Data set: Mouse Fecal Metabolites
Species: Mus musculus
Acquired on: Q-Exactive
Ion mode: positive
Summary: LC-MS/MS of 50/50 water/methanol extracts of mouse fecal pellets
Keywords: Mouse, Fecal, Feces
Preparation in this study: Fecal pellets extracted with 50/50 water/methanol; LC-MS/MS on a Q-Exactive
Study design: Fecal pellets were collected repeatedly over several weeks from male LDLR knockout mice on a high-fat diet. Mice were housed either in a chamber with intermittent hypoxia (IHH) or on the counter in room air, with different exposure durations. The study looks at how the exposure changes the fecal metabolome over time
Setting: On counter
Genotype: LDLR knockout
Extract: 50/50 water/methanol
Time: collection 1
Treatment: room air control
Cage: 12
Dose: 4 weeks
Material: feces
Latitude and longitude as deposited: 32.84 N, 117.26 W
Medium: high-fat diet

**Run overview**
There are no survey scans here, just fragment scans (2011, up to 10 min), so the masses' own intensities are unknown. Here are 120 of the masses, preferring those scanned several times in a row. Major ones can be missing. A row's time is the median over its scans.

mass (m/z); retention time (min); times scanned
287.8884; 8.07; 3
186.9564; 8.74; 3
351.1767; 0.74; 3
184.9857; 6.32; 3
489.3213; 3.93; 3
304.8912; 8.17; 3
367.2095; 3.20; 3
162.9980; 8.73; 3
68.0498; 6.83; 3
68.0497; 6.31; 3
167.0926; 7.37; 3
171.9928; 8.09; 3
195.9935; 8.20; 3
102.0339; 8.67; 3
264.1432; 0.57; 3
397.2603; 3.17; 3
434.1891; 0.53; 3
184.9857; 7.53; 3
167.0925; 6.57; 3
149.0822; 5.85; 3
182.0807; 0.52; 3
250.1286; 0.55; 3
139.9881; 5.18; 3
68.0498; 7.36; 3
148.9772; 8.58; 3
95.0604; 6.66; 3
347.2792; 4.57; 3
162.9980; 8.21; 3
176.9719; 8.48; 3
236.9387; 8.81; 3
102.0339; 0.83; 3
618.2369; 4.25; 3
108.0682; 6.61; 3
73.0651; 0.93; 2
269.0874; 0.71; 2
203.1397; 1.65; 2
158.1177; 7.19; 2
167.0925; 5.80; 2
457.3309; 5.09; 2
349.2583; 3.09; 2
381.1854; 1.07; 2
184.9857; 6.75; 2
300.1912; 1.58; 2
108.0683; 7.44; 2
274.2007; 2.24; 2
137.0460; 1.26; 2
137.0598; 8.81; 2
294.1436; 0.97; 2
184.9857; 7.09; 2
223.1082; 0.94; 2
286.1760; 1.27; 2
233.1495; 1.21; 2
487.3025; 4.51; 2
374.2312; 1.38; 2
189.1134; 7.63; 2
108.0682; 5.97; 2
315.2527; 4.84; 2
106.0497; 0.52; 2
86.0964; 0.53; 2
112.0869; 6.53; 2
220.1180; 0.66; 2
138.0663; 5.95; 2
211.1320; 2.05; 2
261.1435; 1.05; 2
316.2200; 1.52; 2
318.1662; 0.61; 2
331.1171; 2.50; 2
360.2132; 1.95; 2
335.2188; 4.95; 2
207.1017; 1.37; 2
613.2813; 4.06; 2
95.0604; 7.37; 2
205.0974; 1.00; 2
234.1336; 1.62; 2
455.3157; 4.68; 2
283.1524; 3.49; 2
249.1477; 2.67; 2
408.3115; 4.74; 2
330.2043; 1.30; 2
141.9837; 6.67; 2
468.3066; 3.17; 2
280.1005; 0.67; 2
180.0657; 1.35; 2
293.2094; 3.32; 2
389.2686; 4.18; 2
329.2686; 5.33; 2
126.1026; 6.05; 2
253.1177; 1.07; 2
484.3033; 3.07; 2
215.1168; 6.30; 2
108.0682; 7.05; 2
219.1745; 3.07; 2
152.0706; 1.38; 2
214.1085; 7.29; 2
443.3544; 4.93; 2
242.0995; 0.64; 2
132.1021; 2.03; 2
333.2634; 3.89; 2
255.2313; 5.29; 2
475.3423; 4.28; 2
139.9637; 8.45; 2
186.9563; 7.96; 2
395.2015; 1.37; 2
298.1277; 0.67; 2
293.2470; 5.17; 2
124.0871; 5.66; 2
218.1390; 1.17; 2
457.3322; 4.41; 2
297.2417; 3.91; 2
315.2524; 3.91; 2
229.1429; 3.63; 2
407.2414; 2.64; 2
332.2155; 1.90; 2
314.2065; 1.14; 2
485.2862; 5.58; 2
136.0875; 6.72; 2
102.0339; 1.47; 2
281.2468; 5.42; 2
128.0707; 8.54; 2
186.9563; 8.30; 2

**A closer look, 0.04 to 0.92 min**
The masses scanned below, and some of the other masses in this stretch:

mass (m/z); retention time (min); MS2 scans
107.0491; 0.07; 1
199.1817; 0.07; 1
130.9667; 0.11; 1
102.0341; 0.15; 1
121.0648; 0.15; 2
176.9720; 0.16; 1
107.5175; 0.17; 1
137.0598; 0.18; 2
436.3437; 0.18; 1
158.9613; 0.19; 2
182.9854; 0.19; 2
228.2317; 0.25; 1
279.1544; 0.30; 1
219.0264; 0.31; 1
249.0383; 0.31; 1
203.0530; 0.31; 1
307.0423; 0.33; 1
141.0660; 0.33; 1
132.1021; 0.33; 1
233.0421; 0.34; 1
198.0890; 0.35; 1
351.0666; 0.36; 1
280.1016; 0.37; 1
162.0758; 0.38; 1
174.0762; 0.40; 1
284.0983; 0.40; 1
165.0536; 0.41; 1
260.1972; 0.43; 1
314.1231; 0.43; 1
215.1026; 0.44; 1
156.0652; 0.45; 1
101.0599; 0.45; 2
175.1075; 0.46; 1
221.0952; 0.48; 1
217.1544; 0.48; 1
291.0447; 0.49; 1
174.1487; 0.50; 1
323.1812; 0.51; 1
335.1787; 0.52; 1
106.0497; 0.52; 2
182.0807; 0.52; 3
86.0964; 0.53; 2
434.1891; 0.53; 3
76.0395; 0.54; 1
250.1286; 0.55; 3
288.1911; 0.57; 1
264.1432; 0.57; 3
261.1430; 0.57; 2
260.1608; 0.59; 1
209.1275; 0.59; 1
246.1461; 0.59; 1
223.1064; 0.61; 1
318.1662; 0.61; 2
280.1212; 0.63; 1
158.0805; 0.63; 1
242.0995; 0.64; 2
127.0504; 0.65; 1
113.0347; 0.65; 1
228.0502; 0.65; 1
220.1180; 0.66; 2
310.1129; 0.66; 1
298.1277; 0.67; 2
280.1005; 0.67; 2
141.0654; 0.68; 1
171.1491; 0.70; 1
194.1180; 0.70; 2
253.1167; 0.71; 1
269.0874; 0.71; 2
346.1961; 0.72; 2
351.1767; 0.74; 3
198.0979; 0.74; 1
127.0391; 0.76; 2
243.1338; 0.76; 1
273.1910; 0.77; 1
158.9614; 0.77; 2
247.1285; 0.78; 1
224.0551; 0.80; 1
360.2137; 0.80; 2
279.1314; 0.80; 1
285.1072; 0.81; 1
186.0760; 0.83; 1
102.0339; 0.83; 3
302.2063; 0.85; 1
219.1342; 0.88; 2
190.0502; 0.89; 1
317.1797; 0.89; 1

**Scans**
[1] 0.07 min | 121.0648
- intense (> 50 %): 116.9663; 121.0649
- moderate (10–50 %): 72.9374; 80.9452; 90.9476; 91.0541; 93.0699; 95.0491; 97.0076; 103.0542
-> Best ion formula, uncertain: C8H9O+.

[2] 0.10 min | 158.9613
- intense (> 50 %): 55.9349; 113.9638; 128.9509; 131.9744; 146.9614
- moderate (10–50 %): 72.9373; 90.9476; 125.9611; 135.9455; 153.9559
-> Reads as salt cluster ion. Estimated probability 0.80.

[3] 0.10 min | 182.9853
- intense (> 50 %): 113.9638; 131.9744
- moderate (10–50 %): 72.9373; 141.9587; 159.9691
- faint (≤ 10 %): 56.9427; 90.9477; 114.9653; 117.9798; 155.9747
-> Reads as inorganic or metal-containing ion. Estimated probability 0.80.

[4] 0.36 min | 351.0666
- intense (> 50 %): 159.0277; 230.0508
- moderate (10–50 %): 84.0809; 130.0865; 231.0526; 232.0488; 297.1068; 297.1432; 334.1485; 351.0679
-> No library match. No formula scored well. Fragments with one fitting formula: 84.0809 C5H10N+.

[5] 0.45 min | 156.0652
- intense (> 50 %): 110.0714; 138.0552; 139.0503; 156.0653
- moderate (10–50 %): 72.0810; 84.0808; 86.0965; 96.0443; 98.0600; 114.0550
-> Best ion formula, uncertain: C7H10NO3+.

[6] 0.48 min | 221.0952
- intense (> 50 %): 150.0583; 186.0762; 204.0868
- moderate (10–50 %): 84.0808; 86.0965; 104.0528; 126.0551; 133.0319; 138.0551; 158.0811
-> Tentatively Alanyl-methionine, CSCCC(NC(=O)C(C)N)C(=O)O or a related isomer (C8H16N2O3S, [M+H]+). Estimated probability 0.61. Class: Carboxylic acids and derivatives.
Peaks:
- m/z 158.0811 C7H12NO3+ (CH5NS lost)
- m/z 150.0583 C5H12NO2S+ (C3H5NO lost)
- m/z 138.0551 C7H8NO2+
- m/z 133.0319 C5H9O2S+ (C3H8N2O lost)
- m/z 126.0551 C6H8NO2+
- m/z 104.0528 C4H10NS+ (C4H7NO3 lost)
- m/z 86.0965 C5H12N+ (C3H5NO3S lost)
- m/z 84.0808 C5H10N+ (C3H7NO3S lost)

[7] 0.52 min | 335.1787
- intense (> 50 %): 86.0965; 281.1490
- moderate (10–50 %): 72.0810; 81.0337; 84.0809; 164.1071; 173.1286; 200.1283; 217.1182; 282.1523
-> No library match. Candidate ion formulas, none certain: C14H27N2O7+, score 0.15. Neutral losses: 3 H2O to 281.1490. Fragments with one fitting formula: 86.0965 C5H12N+, 84.0809 C5H10N+, 72.0810 C4H10N+.

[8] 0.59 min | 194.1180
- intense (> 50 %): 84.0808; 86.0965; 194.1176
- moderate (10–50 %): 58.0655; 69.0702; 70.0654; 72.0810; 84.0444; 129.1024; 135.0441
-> The ion is C11H16NO2+. A better scan would help confirm this. Estimated probability 0.95.
Peaks:
- m/z 194.1176 C11H16NO2+ (precursor)
- m/z 135.0441 C8H7O2+ (C3H9N lost)
- m/z 86.0965 C5H12N+ (C6H4O2 lost)
- m/z 84.0808 C5H10N+ (C6H6O2 lost)
- m/z 84.0444 C4H6NO+ (C7H10O lost)
- m/z 72.0810 C4H10N+ (C7H6O2 lost)
- m/z 70.0654 C4H8N+ (C7H8O2 lost)
- m/z 69.0702 C5H9+ (C6H7NO2 lost)
- m/z 58.0655 C3H8N+ (C8H8O2 lost)

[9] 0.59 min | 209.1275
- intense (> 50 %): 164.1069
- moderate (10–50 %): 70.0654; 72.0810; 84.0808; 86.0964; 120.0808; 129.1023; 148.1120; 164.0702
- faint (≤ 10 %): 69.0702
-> Best ion formula, uncertain: C11H17N2O2+. May be an in-source fragment. Estimated probability 0.70.
Peaks:
- m/z 164.1069 C10H14NO+ (CH3NO lost)
- m/z 164.0702 C9H10NO2+ (C2H7N lost)
- m/z 148.1120 C10H14N+ (CH3NO2 lost)
- m/z 129.1023 C6H13N2O+ (C5H4O lost)
- m/z 120.0808 C8H10N+ (C3H7NO2 lost)
- m/z 86.0964 C5H12N+ (C6H5NO2 lost)
- m/z 84.0808 C5H10N+ (C6H7NO2 lost)
- m/z 72.0810 C4H10N+ (C7H7NO2 lost)
- m/z 70.0654 C4H8N+ (C7H9NO2 lost)
- m/z 69.0702 C5H9+ (C6H8N2O2 lost)

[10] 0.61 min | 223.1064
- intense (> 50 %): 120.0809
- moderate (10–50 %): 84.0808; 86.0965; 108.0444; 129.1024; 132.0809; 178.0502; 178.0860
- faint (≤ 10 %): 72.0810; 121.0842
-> C11H15N2O3+; most likely C11H14N2O3 as [M+H]+. No structure assigned. Estimated probability 0.70.
Peaks:
- m/z 178.0860 C10H12NO2+ (CH3NO lost)
- m/z 178.0502 C9H8NO3+ (C2H7N lost)
- m/z 132.0809 C9H10N+ (C2H5NO3 lost)
- m/z 120.0809 C8H10N+ (C3H5NO3 lost)
- m/z 108.0444 C6H6NO+ (C5H9NO2 lost)
- m/z 86.0965 C5H12N+ (C6H3NO3 lost)
- m/z 84.0808 C5H10N+ (C6H5NO3 lost)
- m/z 72.0810 C4H10N+ (C7H5NO3 lost)

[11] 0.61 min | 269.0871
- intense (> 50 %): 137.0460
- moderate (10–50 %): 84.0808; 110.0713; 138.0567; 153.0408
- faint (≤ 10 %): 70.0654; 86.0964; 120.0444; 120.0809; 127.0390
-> Tentatively Inosine, O=c1nc[nH]c2c1ncn2C1OC(CO)C(O)C1O or a related isomer (C10H12N4O5, [M+H]+). Estimated probability 0.52.
Possible structures for C10H12N4O5 [M+H]+ (probability):
- Inosine, O=c1nc[nH]c2c1ncn2C1OC(CO)C(O)C1O (0.27)
- O=C1N=CN=C2C1C=NN2C1OC(CO)C(O)C1O (0.05)
- other (0.68)
Peaks:
- m/z 153.0408 C5H5N4O2+ (C5H8O3 lost)
- m/z 137.0460 C5H5N4O+ (C5H8O4 lost)
- m/z 127.0390 C6H7O3+ (C4H6N4O2 lost)
- m/z 120.0809 C8H10N+ (C2H3N3O5 lost)
- m/z 120.0444 C7H6NO+ (C3H7N3O4 lost)
- m/z 110.0713 C5H8N3+ (C5H5NO5 lost)
- m/z 84.0808 C5H10N+ (C5H3N3O5 lost)
- m/z 70.0654 C4H8N+ (C6H5N3O5 lost)

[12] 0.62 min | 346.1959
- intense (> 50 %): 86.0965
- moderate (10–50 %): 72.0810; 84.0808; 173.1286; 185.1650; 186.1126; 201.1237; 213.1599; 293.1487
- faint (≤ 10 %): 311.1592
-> C15H28N3O6+; most likely C15H27N3O6 as [M+H]+. No structure assigned. Estimated probability 0.94. Class: Polypeptides.
Possible structures for C15H27N3O6 [M+H]+ (probability):
- Val-Leu-Asp, CC(C)CC(NC(=O)C(N)C(C)C)C(=O)NC(CC(=O)O)C(=O)O (0.11)
- Val-Ile-Asp, CCC(C)C(NC(=O)C(N)C(C)C)C(=O)NC(CC(=O)O)C(=O)O (0.05)
- Leu-Val-Asp, CC(C)CC(N)C(=O)NC(C(=O)NC(CC(=O)O)C(=O)O)C(C)C (0.03)
- other (0.81)
Peaks:
- m/z 311.1592 C15H23N2O5+ (H2O + NH3 lost)
- m/z 293.1487 C15H21N2O4+ (2 H2O + NH3 lost)
- m/z 213.1599 C11H21N2O2+ (C4H7NO4 lost)
- m/z 201.1237 C9H17N2O3+ (C6H11NO3 lost)
- m/z 186.1126 C9H16NO3+ (C6H12N2O3 lost)
- m/z 185.1650 C10H21N2O+ (C5H7NO5 lost)
- m/z 173.1286 C8H17N2O2+ (C7H11NO4 lost)
- m/z 86.0965 C5H12N+
- m/z 84.0808 C5H10N+
- m/z 72.0810 C4H10N+

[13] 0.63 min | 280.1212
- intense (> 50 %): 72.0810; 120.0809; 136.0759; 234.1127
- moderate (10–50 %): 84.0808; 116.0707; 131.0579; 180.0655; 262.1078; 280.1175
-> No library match. No formula scored well. Fragments with one fitting formula: 120.0809 C8H10N+, 116.0707 C5H10NO2+, 84.0808 C5H10N+, 72.0810 C4H10N+.

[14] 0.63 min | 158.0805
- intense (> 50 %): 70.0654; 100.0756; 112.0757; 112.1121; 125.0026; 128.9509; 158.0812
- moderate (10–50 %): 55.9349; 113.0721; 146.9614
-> [M+H]+ of C7H11NO3; best candidate, uncertain: N-acetylproline, CC(=O)N1CCCC1C(=O)O. Much of the strong signal is not assigned to this ion.

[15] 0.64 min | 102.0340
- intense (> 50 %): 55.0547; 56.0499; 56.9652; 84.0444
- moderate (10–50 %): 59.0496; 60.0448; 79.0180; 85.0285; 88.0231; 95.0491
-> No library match. No formula scored well.

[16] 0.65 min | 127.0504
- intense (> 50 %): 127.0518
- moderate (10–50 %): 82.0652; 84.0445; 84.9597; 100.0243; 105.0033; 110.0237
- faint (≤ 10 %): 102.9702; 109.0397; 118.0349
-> C5H7N2O2+; most likely C5H6N2O2 as [M+H]+. No structure assigned.

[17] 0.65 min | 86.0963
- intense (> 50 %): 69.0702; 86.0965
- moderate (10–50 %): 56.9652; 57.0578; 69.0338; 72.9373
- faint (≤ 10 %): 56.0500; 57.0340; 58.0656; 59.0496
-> C5H12N+; most likely C5H11N as [M+H]+. No structure assigned.

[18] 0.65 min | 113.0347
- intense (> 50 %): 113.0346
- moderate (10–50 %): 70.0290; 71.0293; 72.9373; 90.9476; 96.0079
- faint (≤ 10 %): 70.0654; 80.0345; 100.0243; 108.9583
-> The ion is C4H5N2O2+.

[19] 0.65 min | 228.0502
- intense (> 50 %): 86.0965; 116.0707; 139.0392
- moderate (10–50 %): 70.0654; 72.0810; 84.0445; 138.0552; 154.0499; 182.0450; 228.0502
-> The ion is C9H10NO6+.

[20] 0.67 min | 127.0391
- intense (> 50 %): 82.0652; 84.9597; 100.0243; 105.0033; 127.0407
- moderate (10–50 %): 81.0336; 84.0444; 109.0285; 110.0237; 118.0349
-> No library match. No formula scored well. Neutral losses: H2O to 109.0285, CH2O2 to 81.0336.

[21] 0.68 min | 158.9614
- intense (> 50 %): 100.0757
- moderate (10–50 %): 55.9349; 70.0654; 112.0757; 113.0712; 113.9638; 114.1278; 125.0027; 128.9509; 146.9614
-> Reads as salt cluster ion. A better scan would help confirm this. Estimated probability 0.95.

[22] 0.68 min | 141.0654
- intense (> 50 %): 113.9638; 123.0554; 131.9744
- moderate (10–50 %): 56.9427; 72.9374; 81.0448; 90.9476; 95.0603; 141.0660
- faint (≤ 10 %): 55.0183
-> C6H9N2O2+; most likely C6H8N2O2 as [M+H]+. No structure assigned. Much of the strong signal is not assigned to this ion.

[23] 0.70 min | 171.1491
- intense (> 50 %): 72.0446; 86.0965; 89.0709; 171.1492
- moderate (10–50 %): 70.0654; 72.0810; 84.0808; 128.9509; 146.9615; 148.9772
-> C9H19N2O+; most likely C9H18N2O as [M+H]+. No structure assigned.

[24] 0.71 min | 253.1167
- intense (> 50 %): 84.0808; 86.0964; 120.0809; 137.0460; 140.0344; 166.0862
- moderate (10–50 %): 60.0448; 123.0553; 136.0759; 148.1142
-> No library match. No formula scored well. Fragments with one fitting formula: 140.0344 C6H6NO3+, 120.0809 C8H10N+, 86.0964 C5H12N+, 84.0808 C5H10N+, 60.0448 C2H6NO+.

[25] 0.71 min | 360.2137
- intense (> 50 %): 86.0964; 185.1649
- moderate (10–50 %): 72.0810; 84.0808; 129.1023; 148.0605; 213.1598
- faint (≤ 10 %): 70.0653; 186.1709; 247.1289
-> Tentatively Leu-Val-Glu, CC(C)CC(N)C(=O)NC(C(=O)NC(CCC(=O)O)C(=O)O)C(C)C or a related isomer (C16H29N3O6, [M+H]+). Estimated probability 0.51. Class: Polypeptides.
Possible structures for C16H29N3O6 [M+H]+ (probability):
- Leu-Val-Glu, CC(C)CC(N)C(=O)NC(C(=O)NC(CCC(=O)O)C(=O)O)C(C)C (0.08)
- Val-Leu-Glu, CC(C)CC(NC(=O)C(N)C(C)C)C(=O)NC(CCC(=O)O)C(=O)O (0.06)
- other (0.86)
Peaks:
- m/z 247.1289 C10H19N2O5+ (C6H11NO lost)
- m/z 213.1598 C11H21N2O2+ (C5H9NO4 lost)
- m/z 185.1649 C10H21N2O+ (C6H9NO5 lost)
- m/z 148.0605 C5H10NO4+
- m/z 129.1023 C6H13N2O+
- m/z 86.0964 C5H12N+
- m/z 84.0808 C5H10N+
- m/z 72.0810 C4H10N+
- m/z 70.0653 C4H8N+

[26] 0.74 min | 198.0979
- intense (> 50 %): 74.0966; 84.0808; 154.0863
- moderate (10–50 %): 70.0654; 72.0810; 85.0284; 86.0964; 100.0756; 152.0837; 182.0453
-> Best ion formula, uncertain: C6H16NO6+. This ion alone may not settle the call.

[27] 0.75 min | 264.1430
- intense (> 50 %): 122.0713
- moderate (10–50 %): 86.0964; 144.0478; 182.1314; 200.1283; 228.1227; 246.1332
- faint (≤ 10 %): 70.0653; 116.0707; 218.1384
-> Best ion formula, uncertain: C11H22NO6+.

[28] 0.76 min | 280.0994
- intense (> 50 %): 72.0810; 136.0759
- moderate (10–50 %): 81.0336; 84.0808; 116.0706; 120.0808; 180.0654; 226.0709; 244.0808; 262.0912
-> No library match. Candidate ion formulas, none certain: C14H18NO3S+, score 0.41; C8H19NNaO8+, score 0.36. Fragments with one fitting formula: 120.0808 C8H10N+, 116.0706 C5H10NO2+, 84.0808 C5H10N+, 72.0810 C4H10N+.

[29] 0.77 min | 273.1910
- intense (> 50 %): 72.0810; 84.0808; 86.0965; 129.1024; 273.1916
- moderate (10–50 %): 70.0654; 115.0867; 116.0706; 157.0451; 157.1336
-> Best ion formula, uncertain: C12H25N4O3+. Estimated probability 0.51.
Peaks:
- m/z 273.1916 C12H25N4O3+ (precursor)
- m/z 157.1336 C8H17N2O+ (C4H8N2O2 lost)
- m/z 129.1024 C6H13N2O+ (C6H12N2O2 lost)
- m/z 116.0706 C5H10NO2+ (C7H15N3O lost)
- m/z 115.0867 C5H11N2O+ (C7H14N2O2 lost)
- m/z 86.0965 C5H12N+ (C7H13N3O3 lost)
- m/z 84.0808 C5H10N+ (C7H15N3O3 lost)
- m/z 72.0810 C4H10N+
- m/z 70.0654 C4H8N+

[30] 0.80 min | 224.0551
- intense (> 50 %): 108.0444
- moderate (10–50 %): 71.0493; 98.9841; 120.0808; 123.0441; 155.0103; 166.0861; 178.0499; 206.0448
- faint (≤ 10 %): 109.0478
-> C10H10NO5+; most likely C10H9NO5 as [M+H]+. No structure assigned. Estimated probability 0.71.
Possible structures for C10H9NO5 [M+H]+ (probability):
- O=Cc1ccc2n1C(CC(=O)O)C(=O)OC2 (in silico) (0.09)
- O=C1C=CC(=NC(CC(=O)O)C(=O)O)C=C1 (in silico) (0.04)
- other (0.87)
Peaks:
- m/z 206.0448 C10H8NO4+ (H2O lost)
- m/z 178.0499 C9H8NO3+ (CH2O2 lost)
- m/z 123.0441 C7H7O2+ (C3H3NO3 lost)
- m/z 108.0444 C6H6NO+ (C4H4O4 lost)
- m/z 71.0493 C4H7O+ (C6H3NO4 lost)

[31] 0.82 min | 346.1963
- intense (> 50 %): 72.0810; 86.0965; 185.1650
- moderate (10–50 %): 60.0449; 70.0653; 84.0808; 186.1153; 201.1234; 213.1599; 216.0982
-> C15H28N3O6+; most likely C15H27N3O6 as [M+H]+. No structure assigned. Estimated probability 0.95. Class: Polypeptides.
Possible structures for C15H27N3O6 [M+H]+ (probability):
- Val-Leu-Asp, CC(C)CC(NC(=O)C(N)C(C)C)C(=O)NC(CC(=O)O)C(=O)O (0.11)
- Val-Ile-Asp, CCC(C)C(NC(=O)C(N)C(C)C)C(=O)NC(CC(=O)O)C(=O)O (0.05)
- Leu-Val-Asp, CC(C)CC(N)C(=O)NC(C(=O)NC(CC(=O)O)C(=O)O)C(C)C (0.03)
- other (0.81)
Peaks:
- m/z 216.0982 C8H14N3O4+ (C7H14O2 lost)
- m/z 213.1599 C11H21N2O2+ (C4H7NO4 lost)
- m/z 201.1234 C9H17N2O3+ (C6H11NO3 lost)
- m/z 186.1153 C12H14N2+•
- m/z 185.1650 C10H21N2O+ (C5H7NO5 lost)
- m/z 86.0965 C5H12N+
- m/z 84.0808 C5H10N+
- m/z 72.0810 C4H10N+
- m/z 70.0653 C4H8N+
- m/z 60.0449 C2H6NO+

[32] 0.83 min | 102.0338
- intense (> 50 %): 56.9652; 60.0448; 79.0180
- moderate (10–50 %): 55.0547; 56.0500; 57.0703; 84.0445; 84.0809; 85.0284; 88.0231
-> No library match. No formula scored well.

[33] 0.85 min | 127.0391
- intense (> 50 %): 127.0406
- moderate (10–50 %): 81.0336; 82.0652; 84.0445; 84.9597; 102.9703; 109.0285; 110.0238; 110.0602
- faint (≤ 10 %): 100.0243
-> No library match. No formula scored well. Neutral losses: H2O to 109.0285, CH2O2 to 81.0336.

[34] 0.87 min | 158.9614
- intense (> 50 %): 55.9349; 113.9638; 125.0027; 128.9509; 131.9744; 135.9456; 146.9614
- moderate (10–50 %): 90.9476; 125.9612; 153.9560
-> Reads as salt cluster ion. Estimated probability 0.80.

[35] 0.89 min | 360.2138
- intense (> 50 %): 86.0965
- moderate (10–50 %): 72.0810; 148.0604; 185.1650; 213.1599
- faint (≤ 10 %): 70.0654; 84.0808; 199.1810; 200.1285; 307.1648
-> Tentatively Leu-Val-Glu, CC(C)CC(N)C(=O)NC(C(=O)NC(CCC(=O)O)C(=O)O)C(C)C or a related isomer (C16H29N3O6, [M+H]+). Estimated probability 0.51. Class: Polypeptides.
Possible structures for C16H29N3O6 [M+H]+ (probability):
- Leu-Val-Glu, CC(C)CC(N)C(=O)NC(C(=O)NC(CCC(=O)O)C(=O)O)C(C)C (0.08)
- Val-Leu-Glu, CC(C)CC(NC(=O)C(N)C(C)C)C(=O)NC(CCC(=O)O)C(=O)O (0.06)
- other (0.86)
Peaks:
- m/z 307.1648 C16H23N2O4+ (2 H2O + NH3 lost)
- m/z 213.1599 C11H21N2O2+ (C5H9NO4 lost)
- m/z 200.1285 C10H18NO3+ (C6H12N2O3 lost)
- m/z 199.1810 C11H23N2O+ (C5H7NO5 lost)
- m/z 185.1650 C10H21N2O+ (C6H9NO5 lost)
- m/z 148.0604 C5H10NO4+
- m/z 86.0965 C5H12N+
- m/z 84.0808 C5H10N+
- m/z 72.0810 C4H10N+
- m/z 70.0654 C4H8N+

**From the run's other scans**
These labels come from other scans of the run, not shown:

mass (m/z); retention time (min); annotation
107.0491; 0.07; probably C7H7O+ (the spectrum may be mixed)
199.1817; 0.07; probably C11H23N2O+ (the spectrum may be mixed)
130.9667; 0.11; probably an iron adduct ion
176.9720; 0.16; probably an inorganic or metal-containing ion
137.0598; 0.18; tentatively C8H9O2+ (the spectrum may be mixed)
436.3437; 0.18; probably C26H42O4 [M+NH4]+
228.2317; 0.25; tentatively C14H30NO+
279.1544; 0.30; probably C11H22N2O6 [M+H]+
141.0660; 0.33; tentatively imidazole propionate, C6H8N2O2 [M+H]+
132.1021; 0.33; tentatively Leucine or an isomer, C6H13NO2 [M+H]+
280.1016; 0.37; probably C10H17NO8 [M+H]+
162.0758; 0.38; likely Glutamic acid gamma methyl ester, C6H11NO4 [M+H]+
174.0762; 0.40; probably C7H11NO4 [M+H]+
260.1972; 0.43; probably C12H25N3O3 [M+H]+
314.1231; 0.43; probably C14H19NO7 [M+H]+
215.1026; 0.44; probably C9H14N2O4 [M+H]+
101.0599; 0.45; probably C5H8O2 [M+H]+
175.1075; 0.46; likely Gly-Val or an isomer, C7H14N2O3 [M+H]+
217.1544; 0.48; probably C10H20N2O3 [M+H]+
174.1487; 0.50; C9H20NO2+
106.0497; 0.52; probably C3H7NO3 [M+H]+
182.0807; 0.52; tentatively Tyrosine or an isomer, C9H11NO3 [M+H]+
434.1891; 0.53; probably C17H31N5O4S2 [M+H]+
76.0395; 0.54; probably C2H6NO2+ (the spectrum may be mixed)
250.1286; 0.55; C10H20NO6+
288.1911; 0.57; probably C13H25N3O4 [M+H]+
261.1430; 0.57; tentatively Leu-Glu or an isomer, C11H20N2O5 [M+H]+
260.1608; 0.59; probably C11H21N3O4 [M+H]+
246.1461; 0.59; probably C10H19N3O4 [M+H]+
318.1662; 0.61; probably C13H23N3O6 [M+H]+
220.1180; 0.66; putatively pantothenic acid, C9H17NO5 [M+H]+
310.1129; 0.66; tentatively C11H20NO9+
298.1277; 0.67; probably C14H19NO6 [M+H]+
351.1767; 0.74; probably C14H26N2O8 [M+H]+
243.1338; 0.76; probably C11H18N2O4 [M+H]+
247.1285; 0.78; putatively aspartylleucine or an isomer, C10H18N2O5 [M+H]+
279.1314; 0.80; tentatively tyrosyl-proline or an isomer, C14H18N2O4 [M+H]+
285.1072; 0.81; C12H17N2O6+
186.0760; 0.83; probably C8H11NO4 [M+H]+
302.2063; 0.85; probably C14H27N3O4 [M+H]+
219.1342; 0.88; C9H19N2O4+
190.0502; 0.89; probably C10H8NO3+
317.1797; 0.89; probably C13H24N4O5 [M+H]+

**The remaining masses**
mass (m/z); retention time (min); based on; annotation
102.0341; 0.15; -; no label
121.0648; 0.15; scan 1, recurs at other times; tentatively C8H9O+ (perhaps background, or a peak's tail)
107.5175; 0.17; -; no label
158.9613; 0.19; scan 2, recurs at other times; probably a salt cluster ion (perhaps background, or a peak's tail)
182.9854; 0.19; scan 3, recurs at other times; probably an inorganic or metal-containing ion (perhaps background, or a peak's tail)
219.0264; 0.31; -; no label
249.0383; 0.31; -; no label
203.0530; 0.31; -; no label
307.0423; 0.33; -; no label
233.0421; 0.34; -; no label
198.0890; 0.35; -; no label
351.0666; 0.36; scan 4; no label
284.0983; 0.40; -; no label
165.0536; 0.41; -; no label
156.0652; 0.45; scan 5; tentatively C7H10NO3+
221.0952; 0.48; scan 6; tentatively Alanyl-methionine or an isomer, C8H16N2O3S [M+H]+
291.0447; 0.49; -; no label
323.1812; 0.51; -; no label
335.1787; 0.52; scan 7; no label
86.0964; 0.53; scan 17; probably C5H11N [M+H]+
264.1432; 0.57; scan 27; tentatively C11H22NO6+
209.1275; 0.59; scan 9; tentatively C11H17N2O2+
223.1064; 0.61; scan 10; probably C11H14N2O3 [M+H]+
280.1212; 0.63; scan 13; no label
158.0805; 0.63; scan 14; tentatively N-acetylproline, C7H11NO3 [M+H]+ (the spectrum may be mixed)
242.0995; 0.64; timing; probably [M+Na]+ of the molecule that gives 220.1180 (putatively pantothenic acid)
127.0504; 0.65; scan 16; probably C5H6N2O2 [M+H]+
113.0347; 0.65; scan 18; probably C4H5N2O2+
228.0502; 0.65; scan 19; probably C9H10NO6+
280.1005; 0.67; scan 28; no label
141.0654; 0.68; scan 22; probably C6H8N2O2 [M+H]+ (the spectrum may be mixed)
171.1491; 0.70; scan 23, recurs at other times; probably C9H18N2O [M+H]+ (perhaps background, or a peak's tail)
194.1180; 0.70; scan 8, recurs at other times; probably C11H16NO2+ (perhaps background, or a peak's tail)
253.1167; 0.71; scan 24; no label
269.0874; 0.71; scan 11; tentatively Inosine or an isomer, C10H12N4O5 [M+H]+
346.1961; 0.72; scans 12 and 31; probably C15H27N3O6 [M+H]+
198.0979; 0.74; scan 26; tentatively C6H16NO6+
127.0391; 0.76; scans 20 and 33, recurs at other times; no label (perhaps background, or a peak's tail)
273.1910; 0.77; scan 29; tentatively C12H25N4O3+
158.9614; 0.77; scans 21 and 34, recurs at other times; probably a salt cluster ion (perhaps background, or a peak's tail)
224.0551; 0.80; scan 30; probably C10H9NO5 [M+H]+
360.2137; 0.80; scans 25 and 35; tentatively Leu-Val-Glu or an isomer, C16H29N3O6 [M+H]+
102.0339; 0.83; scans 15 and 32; no label

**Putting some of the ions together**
- At 0.66 min, 2 masses probably come from one molecule, putatively pantothenic acid (C9H17NO5): 220.1180 [M+H]+ and 242.0995 [M+Na]+.